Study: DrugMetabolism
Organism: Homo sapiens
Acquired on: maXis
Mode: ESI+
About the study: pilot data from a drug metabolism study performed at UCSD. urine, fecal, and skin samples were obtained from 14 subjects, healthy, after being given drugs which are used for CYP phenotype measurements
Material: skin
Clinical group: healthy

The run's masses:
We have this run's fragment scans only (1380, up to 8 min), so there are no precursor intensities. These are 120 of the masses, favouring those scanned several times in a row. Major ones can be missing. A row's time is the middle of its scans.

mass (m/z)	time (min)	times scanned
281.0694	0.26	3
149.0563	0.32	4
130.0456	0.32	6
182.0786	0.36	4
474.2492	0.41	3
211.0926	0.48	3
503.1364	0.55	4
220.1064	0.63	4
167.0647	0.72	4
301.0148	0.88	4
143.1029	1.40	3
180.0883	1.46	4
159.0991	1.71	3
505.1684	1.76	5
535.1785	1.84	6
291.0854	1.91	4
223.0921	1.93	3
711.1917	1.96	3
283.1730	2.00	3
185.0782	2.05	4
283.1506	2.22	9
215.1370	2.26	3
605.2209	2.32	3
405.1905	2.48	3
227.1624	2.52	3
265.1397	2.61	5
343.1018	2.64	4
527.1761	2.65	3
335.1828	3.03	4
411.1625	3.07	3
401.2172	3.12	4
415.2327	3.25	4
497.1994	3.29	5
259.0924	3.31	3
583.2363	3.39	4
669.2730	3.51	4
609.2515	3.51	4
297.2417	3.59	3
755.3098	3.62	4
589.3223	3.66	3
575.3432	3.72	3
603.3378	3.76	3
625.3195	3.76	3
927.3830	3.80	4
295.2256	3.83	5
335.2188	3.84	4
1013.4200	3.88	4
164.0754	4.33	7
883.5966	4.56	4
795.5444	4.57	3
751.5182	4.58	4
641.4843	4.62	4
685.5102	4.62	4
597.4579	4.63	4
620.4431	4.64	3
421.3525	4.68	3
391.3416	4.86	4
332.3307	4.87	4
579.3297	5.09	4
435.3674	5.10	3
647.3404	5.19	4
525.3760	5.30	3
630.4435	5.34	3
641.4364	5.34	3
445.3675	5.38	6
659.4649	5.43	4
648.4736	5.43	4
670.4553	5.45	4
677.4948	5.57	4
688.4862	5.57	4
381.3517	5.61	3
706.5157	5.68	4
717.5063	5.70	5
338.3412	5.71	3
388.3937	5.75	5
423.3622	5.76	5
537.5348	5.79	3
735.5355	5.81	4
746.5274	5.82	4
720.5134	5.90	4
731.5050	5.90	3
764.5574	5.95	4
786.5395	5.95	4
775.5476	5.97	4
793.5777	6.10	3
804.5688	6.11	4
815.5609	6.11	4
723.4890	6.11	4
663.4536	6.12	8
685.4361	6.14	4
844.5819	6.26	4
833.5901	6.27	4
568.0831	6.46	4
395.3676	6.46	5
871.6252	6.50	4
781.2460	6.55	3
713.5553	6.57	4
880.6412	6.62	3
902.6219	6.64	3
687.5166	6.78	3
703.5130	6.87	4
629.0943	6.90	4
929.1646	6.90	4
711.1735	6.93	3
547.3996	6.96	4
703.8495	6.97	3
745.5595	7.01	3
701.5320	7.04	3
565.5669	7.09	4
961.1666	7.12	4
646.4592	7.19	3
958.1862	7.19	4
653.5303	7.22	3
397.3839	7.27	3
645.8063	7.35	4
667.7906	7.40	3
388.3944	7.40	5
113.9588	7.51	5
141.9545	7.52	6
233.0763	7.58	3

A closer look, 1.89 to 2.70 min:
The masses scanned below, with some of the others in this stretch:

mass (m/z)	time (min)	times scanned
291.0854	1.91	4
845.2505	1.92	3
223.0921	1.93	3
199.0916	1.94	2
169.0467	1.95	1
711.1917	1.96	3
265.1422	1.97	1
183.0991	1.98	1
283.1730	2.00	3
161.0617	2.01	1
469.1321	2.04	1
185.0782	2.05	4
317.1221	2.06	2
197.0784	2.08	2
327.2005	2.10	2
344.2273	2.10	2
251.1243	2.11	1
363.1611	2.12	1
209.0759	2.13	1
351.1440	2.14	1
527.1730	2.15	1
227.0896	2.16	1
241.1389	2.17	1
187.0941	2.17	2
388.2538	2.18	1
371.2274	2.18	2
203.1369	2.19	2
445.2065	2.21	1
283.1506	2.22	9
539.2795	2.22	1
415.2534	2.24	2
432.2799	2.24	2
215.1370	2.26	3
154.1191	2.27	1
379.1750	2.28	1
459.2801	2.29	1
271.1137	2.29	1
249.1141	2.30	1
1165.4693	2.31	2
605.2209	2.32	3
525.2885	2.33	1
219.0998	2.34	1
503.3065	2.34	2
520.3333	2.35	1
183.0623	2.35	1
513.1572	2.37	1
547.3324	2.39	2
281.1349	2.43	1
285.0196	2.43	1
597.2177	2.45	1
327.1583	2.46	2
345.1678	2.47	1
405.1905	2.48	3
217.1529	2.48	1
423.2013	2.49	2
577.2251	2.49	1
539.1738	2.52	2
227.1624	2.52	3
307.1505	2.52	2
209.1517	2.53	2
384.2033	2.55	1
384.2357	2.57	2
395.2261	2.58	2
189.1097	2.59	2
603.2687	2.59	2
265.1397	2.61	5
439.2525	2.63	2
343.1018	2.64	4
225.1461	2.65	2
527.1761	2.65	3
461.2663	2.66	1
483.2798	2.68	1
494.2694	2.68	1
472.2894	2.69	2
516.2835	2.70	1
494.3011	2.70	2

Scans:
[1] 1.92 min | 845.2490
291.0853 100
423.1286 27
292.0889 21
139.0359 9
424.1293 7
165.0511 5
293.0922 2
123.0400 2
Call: Ion formula C40H45O20+; adduct and structure open.
Peak formulas, by exact mass:
- 291.0853: C15H15O6+

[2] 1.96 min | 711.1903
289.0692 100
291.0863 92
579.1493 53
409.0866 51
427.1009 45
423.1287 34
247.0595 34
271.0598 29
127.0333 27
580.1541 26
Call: C35H35O16+; most likely C35H34O16 as [M+H]+. No structure assigned. Likely class: Flavonoids.
Peak formulas, by exact mass:
- 247.0595: C13H11O5+
- 271.0598: C15H11O5+
- 289.0692: C15H13O6+
- 291.0863: C15H15O6+
- 409.0866: C22H17O8+
- 427.1009: C22H19O9+
- 579.1493: C30H27O12+
Chance of each structure for C35H34O16 [M+H]+:
- Oc1cc(O)c2c(c1)OC(c1ccc(O)c(O)c1)C(OC1OCC(O)C(O)C1O)C2c1c(O)cc(O)c2c1OC(c1ccc(O)c(O)c1)C(O)C2 (in silico) 0.09
- Oc1cc(O)c2c(c1)OC(c1ccc(O)c(O)c1)C(O)C2c1c(OC2OCC(O)C(O)C2O)cc(O)c2c1OC(c1ccc(O)c(O)c1)C(O)C2 0.07
- other 0.84

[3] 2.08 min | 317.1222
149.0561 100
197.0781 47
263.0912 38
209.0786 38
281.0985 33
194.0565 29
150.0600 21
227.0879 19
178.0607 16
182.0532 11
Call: C14H21O8+; most likely C14H20O8 as [M+H]+. No structure assigned. A better scan would help confirm this.
Peak formulas, by exact mass:
- 197.0781: C10H13O4+
- 209.0786: C11H13O4+
- 263.0912: C14H15O5+ (loss of 3 H2O)
- 281.0985: C14H17O6+ (loss of 2 H2O)

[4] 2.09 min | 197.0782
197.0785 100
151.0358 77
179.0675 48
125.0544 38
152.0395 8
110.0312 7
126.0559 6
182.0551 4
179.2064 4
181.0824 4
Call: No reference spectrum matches. No confident formula. Losses from the precursor: H2O to 179.0675, C2H6O to 151.0358.

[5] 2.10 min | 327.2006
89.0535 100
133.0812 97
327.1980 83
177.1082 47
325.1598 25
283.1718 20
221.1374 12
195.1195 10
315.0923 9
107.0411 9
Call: Tentative composition C14H31O8+. A better scan would help confirm this. Some main peaks are unassigned, so the spectrum may be mixed.

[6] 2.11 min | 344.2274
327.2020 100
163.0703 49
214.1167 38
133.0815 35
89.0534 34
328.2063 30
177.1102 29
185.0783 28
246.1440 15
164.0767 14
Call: [M+NH4]+ of C14H30O8, probably heptaethylene glycol, OCCOCCOCCOCCOCCOCCOCCO. A better scan would help confirm this.
Peak formulas, by exact mass:
- 177.1102: C8H17O4+
- 185.0783: C9H13O4+
- 327.2020: C14H31O8+ (loss of NH3)
Chance of each structure for C14H30O8 [M+NH4]+:
- heptaethylene glycol, OCCOCCOCCOCCOCCOCCOCCO 0.84
- other 0.16

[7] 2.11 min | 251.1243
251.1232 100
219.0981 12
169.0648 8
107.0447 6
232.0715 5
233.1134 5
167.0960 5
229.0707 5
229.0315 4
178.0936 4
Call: Tentative composition C12H20NaO4+. Another ion of the same compound would help confirm this.

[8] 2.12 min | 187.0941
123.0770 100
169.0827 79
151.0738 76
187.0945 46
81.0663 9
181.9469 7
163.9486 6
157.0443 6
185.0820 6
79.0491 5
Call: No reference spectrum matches. Tentative formulas, best first: C7H16NaO4+, score 0.21. Losses from the precursor: H2O to 169.0827, 2 H2O to 151.0738, CH2O2 + H2O to 123.0770.

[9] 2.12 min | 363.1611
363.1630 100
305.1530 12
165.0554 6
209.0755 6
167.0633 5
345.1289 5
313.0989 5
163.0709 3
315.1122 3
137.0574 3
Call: Tentative composition C16H27O9+. A better scan would help confirm this.

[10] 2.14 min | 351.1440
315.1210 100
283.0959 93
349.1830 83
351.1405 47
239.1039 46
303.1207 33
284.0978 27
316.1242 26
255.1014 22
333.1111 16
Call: Tentative composition C18H23O7+. A better scan would help confirm this.
Peak formulas, by exact mass:
- 239.1039: C16H15O2+
- 255.1014: C16H15O3+
- 283.0959: C17H15O4+
- 303.1207: C17H19O5+ (loss of CH4O2)
- 315.1210: C18H19O5+ (loss of 2 H2O)
- 351.1405: precursor

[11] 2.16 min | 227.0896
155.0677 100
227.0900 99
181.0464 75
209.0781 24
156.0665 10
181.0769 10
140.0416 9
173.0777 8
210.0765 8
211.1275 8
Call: C11H15O5+; most likely C11H14O5 as [M+H]+. No structure assigned. Some main peaks are unassigned, so the spectrum may be mixed.

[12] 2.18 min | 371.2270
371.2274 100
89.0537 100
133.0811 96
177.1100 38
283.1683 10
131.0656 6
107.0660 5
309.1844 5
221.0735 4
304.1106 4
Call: Tentative composition C16H35O9+. A better scan would help confirm this. Some main peaks are unassigned, so the spectrum may be mixed.

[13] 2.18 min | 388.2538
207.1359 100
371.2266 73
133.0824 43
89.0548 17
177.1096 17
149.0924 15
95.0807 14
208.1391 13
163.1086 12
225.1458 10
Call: Tentative composition C16H38NO9+. The call may need more than this one scan.
Peak formulas, by exact mass:
- 177.1096: C8H17O4+
- 207.1359: C13H19O2+
- 225.1458: C13H21O3+
- 371.2266: C16H35O9+ (loss of NH3)
Chance of each structure for C16H34O9 [M+NH4]+:
- Octaethylene glycol, OCCOCCOCCOCCOCCOCCOCCOCCO 0.34
- other 0.66

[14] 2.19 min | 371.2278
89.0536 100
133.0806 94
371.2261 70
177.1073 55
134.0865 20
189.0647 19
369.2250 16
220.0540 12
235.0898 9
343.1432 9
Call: Tentative composition C16H35O9+. A better scan would help confirm this. Some main peaks are unassigned, so the spectrum may be mixed.

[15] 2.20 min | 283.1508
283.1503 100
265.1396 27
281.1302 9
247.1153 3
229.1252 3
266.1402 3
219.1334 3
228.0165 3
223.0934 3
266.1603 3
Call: Tentative composition C15H23O5+. Another ion of the same compound would help confirm this.
Peak formulas, by exact mass:
- 223.0934: C12H15O4+ (loss of C3H8O)
- 265.1396: C15H21O4+ (loss of H2O)
- 283.1503: precursor

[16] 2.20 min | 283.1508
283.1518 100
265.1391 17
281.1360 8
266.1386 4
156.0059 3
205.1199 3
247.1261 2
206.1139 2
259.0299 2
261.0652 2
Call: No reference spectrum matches. Tentative formulas, best first: C10H23N2O7+, score 0.29. Losses from the precursor: H2O to 265.1391.

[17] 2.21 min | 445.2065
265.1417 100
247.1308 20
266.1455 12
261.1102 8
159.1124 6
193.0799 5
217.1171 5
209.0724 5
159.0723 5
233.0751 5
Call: [M+H]+ of C21H32O10; a weak lead is dihydrophaseic acid 4-O-glucoside, CC(C=CC1(O)C2(C)COC1(C)CC(OC1OC(CO)C(O)C(O)C1O)C2)=CC(=O)O or something close to it.
Peak formulas, by exact mass:
- 247.1308: C15H19O3+
- 265.1417: C15H21O4+

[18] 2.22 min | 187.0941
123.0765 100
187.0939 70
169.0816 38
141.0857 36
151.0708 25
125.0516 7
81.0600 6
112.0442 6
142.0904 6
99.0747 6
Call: Tentative composition C9H15O4+. A better scan would help confirm this.

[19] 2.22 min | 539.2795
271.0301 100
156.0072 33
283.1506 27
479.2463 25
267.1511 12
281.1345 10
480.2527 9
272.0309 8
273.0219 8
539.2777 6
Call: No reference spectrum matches. Tentative formulas, best first: C27H43N2O7S+, score 0.09.

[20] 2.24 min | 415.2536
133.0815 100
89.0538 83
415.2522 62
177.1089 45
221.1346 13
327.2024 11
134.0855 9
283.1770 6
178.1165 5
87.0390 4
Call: Tentative composition C18H39O10+. A better scan would help confirm this. Some main peaks are unassigned, so the spectrum may be mixed.

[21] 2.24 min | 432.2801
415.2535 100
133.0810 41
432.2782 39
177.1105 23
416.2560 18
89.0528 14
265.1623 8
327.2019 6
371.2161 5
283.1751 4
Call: Tentative composition C18H42NO10+. Another ion of the same compound would help confirm this.
Peak formulas, by exact mass:
- 177.1105: C8H17O4+
- 327.2019: C14H31O8+
- 415.2535: C18H39O10+ (loss of NH3)
- 432.2782: precursor

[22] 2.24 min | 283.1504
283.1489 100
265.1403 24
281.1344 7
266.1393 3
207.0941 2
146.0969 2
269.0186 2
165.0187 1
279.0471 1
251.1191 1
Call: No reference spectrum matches. Tentative formulas, best first: C10H23N2O7+, score 0.30. Losses from the precursor: H2O to 265.1403.

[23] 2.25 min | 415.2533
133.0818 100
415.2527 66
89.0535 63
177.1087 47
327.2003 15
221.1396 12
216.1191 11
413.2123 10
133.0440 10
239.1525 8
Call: Tentative composition C18H39O10+. Some main peaks are unassigned, so the spectrum may be mixed.

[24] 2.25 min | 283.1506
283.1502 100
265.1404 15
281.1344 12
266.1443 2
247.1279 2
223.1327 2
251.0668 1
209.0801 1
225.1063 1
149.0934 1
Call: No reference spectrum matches. Tentative formulas, best first: C13H24NaO5+, score 0.10. Losses from the precursor: H2O to 265.1404, 2 H2O to 247.1279.

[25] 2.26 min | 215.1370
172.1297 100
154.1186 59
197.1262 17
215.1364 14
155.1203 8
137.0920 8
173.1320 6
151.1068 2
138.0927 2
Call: Tentative composition C10H19N2O3+. A better scan would help confirm this. Some main peaks are unassigned, so the spectrum may be mixed.

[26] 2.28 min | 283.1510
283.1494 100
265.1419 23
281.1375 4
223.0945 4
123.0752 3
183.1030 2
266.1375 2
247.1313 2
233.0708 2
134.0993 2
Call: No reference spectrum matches. Tentative formulas, best first: C15H23O5+, score 0.50.

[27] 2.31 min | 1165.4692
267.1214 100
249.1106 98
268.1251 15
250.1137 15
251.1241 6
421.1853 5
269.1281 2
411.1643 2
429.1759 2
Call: Ion formula C56H77O26+; adduct and structure open.
Peak formulas, by exact mass:
- 249.1106: C14H17O4+
- 251.1241: C14H19O4+
- 267.1214: C14H19O5+

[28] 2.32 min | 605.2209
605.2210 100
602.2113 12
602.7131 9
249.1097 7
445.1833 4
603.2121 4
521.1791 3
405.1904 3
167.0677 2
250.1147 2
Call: Ion formula C28H38NaO13+; adduct and structure open.

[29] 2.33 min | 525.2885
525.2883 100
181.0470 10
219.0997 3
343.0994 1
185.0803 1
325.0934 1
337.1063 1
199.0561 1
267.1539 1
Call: [M+Na]+ of C22H46O12; best candidate, uncertain: undecaethylene glycol, OCCOCCOCCOCCOCCOCCOCCOCCOCCOCCOCCO. Another ion of the same compound would help confirm this.
Peak formulas, by exact mass:
- 185.0803: C9H13O4+
- 337.1063: C11H22NaO10+
- 525.2883: precursor

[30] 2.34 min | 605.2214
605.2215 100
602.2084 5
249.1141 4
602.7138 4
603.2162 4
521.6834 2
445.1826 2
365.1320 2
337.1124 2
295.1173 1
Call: Tentative composition C28H38NaO13+.
Peak formulas, by exact mass:
- 295.1173: C15H19O6+
- 365.1320: C20H22NaO5+

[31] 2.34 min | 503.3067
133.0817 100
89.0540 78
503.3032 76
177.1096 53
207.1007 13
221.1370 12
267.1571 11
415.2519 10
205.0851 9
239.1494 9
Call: Comes out with scan 29, and together they fit one molecule, C22H46O12, as [M+Na]+ there and [M+H]+ here. So this ion is probably C22H47O12+.

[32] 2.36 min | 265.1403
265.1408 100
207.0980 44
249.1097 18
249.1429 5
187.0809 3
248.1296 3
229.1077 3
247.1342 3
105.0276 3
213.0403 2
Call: Tentative composition C13H22NaO4+.
Peak formulas, by exact mass:
- 207.0980: C10H16NaO3+ (loss of C3H6O)
- 249.1097: C12H18NaO4+ (loss of CH4)
- 265.1408: precursor

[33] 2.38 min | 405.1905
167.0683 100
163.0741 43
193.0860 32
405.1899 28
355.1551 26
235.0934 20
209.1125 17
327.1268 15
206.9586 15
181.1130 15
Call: Tentative composition C22H29O7+.
Peak formulas, by exact mass:
- 163.0741: C10H11O2+
- 167.0683: C9H11O3+
- 193.0860: C11H13O3+
- 235.0934: C13H15O4+
- 355.1551: C21H23O5+
- 405.1899: precursor

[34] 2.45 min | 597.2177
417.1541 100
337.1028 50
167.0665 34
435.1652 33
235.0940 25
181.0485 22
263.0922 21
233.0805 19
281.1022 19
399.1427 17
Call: C28H37O14+; most likely C28H36O14 as [M+H]+. No structure assigned. Likely class: Lignan glycosides.
Peak formulas, by exact mass:
- 181.0485: C9H9O4+
- 233.0805: C13H13O4+
- 235.0940: C13H15O4+
- 263.0922: C14H15O5+
- 281.1022: C14H17O6+
- 399.1427: C22H23O7+
- 417.1541: C22H25O8+
- 435.1652: C22H27O9+

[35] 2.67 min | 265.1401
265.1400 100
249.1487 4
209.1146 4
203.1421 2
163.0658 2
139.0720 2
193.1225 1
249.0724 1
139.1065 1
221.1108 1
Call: Tentative composition C15H21O4+. A better scan would help confirm this.

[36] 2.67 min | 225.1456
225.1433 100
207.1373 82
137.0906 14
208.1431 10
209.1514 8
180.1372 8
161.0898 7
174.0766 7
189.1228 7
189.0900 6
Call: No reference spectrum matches. No confident formula.

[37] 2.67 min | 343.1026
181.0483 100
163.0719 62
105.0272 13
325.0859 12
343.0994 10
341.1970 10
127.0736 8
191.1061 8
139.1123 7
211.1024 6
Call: Ion formula C15H19O9+; adduct and structure open. A better scan would help confirm this.
Peak formulas, by exact mass:
- 127.0736: C7H11O2+
- 139.1123: C9H15O+
- 181.0483: C9H9O4+
- 191.1061: C12H15O2+
- 343.0994: precursor
Chance of each structure for C15H20O10 [M+H-H2O]+:
- COc1cc(C(=O)OCC2OC(O)C(O)C(O)C2O)cc(OC)c1O 0.27
- Benzoic acid + 1O, 2MeO, O-Hex, COc1cc(C(=O)OC2OC(CO)C(O)C(O)C2O)cc(OC)c1O 0.06
- other 0.67

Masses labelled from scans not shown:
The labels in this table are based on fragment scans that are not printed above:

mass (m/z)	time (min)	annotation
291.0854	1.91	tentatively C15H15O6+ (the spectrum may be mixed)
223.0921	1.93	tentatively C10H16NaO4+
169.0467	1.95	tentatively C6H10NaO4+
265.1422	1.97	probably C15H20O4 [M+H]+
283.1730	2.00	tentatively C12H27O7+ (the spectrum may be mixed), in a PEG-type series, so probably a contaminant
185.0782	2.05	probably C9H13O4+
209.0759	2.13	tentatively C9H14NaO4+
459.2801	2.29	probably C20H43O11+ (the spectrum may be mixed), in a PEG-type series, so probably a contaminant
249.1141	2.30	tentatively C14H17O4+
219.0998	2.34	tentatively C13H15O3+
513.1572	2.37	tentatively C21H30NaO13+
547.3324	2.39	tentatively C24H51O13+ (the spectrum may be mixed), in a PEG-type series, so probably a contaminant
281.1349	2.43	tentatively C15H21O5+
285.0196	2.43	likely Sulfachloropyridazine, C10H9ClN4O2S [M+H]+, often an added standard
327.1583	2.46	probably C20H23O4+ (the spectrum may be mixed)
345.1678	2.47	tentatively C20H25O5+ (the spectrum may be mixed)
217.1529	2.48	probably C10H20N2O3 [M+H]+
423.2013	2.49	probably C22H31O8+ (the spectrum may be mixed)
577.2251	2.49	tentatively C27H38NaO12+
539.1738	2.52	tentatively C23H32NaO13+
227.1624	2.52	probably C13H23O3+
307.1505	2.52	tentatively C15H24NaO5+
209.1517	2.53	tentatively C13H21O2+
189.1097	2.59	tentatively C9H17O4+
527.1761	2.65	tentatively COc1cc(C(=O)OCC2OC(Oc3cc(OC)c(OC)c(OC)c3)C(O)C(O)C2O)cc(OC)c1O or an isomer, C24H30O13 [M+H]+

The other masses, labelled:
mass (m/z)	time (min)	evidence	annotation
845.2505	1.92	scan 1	C40H45O20+
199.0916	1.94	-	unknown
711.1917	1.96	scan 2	probably C35H34O16 [M+H]+
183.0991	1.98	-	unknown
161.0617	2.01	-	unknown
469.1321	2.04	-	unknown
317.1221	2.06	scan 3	probably C14H20O8 [M+H]+
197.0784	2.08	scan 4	unknown
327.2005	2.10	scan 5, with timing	probably [M+H]+ of the molecule that gives 344.2273 (likely heptaethylene glycol), usually a lab contaminant
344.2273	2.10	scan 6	likely heptaethylene glycol, C14H30O8 [M+NH4]+, usually a lab contaminant
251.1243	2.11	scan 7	tentatively C12H20NaO4+
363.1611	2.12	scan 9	tentatively C16H27O9+
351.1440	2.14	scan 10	tentatively C18H23O7+
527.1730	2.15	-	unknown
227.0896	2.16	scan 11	probably C11H14O5 [M+H]+ (the spectrum may be mixed)
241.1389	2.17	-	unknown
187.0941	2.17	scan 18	tentatively C9H15O4+
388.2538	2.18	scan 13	tentatively C16H38NO9+
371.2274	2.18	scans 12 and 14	tentatively C16H35O9+ (the spectrum may be mixed), in a PEG-type series, so probably a contaminant
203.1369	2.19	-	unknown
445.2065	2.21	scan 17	tentatively dihydrophaseic acid 4-O-glucoside or an isomer, C21H32O10 [M+H]+
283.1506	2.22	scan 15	tentatively C15H23O5+
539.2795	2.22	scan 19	unknown
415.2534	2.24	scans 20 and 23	tentatively C18H39O10+ (the spectrum may be mixed), in a PEG-type series, so probably a contaminant
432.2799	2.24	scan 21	tentatively C18H42NO10+
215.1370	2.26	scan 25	tentatively C10H19N2O3+ (the spectrum may be mixed)
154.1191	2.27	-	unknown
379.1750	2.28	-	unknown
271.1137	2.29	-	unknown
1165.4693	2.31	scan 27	C56H77O26+
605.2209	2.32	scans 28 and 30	probably C28H38NaO13+
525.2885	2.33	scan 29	tentatively undecaethylene glycol, C22H46O12 [M+Na]+, usually a lab contaminant
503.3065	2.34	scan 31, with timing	probably [M+H]+ of the molecule that gives 525.2885 (tentatively undecaethylene glycol), usually a lab contaminant
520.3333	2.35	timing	probably [M+NH4]+ of the molecule that gives 525.2885 (tentatively undecaethylene glycol), usually a lab contaminant
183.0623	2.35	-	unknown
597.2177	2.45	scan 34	probably C28H36O14 [M+H]+
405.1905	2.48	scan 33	tentatively C22H29O7+
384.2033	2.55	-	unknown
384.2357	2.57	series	probably a PEG-type polymer or detergent, one of a series with steps of C2H4O
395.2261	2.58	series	probably a PEG-type polymer or detergent, one of a series with steps of C2H4O
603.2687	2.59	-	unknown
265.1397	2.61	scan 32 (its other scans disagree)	tentatively C13H22NaO4+
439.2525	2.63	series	probably a PEG-type polymer or detergent, one of a series with steps of C2H4O
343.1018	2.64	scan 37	probably C15H19O9+
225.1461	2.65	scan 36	unknown
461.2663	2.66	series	probably a PEG-type polymer or detergent, one of a series with steps of C2H4O
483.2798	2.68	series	probably a PEG-type polymer or detergent, one of a series with steps of C2H4O
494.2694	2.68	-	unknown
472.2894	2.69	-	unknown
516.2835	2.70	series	probably a PEG-type polymer or detergent, one of a series with steps of C2H4O
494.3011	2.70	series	probably a PEG-type polymer or detergent, one of a series with steps of C2H4O

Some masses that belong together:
- At 2.10 min, 2 masses probably come from one molecule, likely heptaethylene glycol (C14H30O8), usually a lab contaminant: 344.2273 [M+NH4]+ and 327.2005 [M+H]+.
- At 2.33 min, 3 masses probably come from one molecule, tentatively undecaethylene glycol (C22H46O12), usually a lab contaminant: 525.2885 [M+Na]+, 503.3065 [M+H]+ and 520.3333 [M+NH4]+.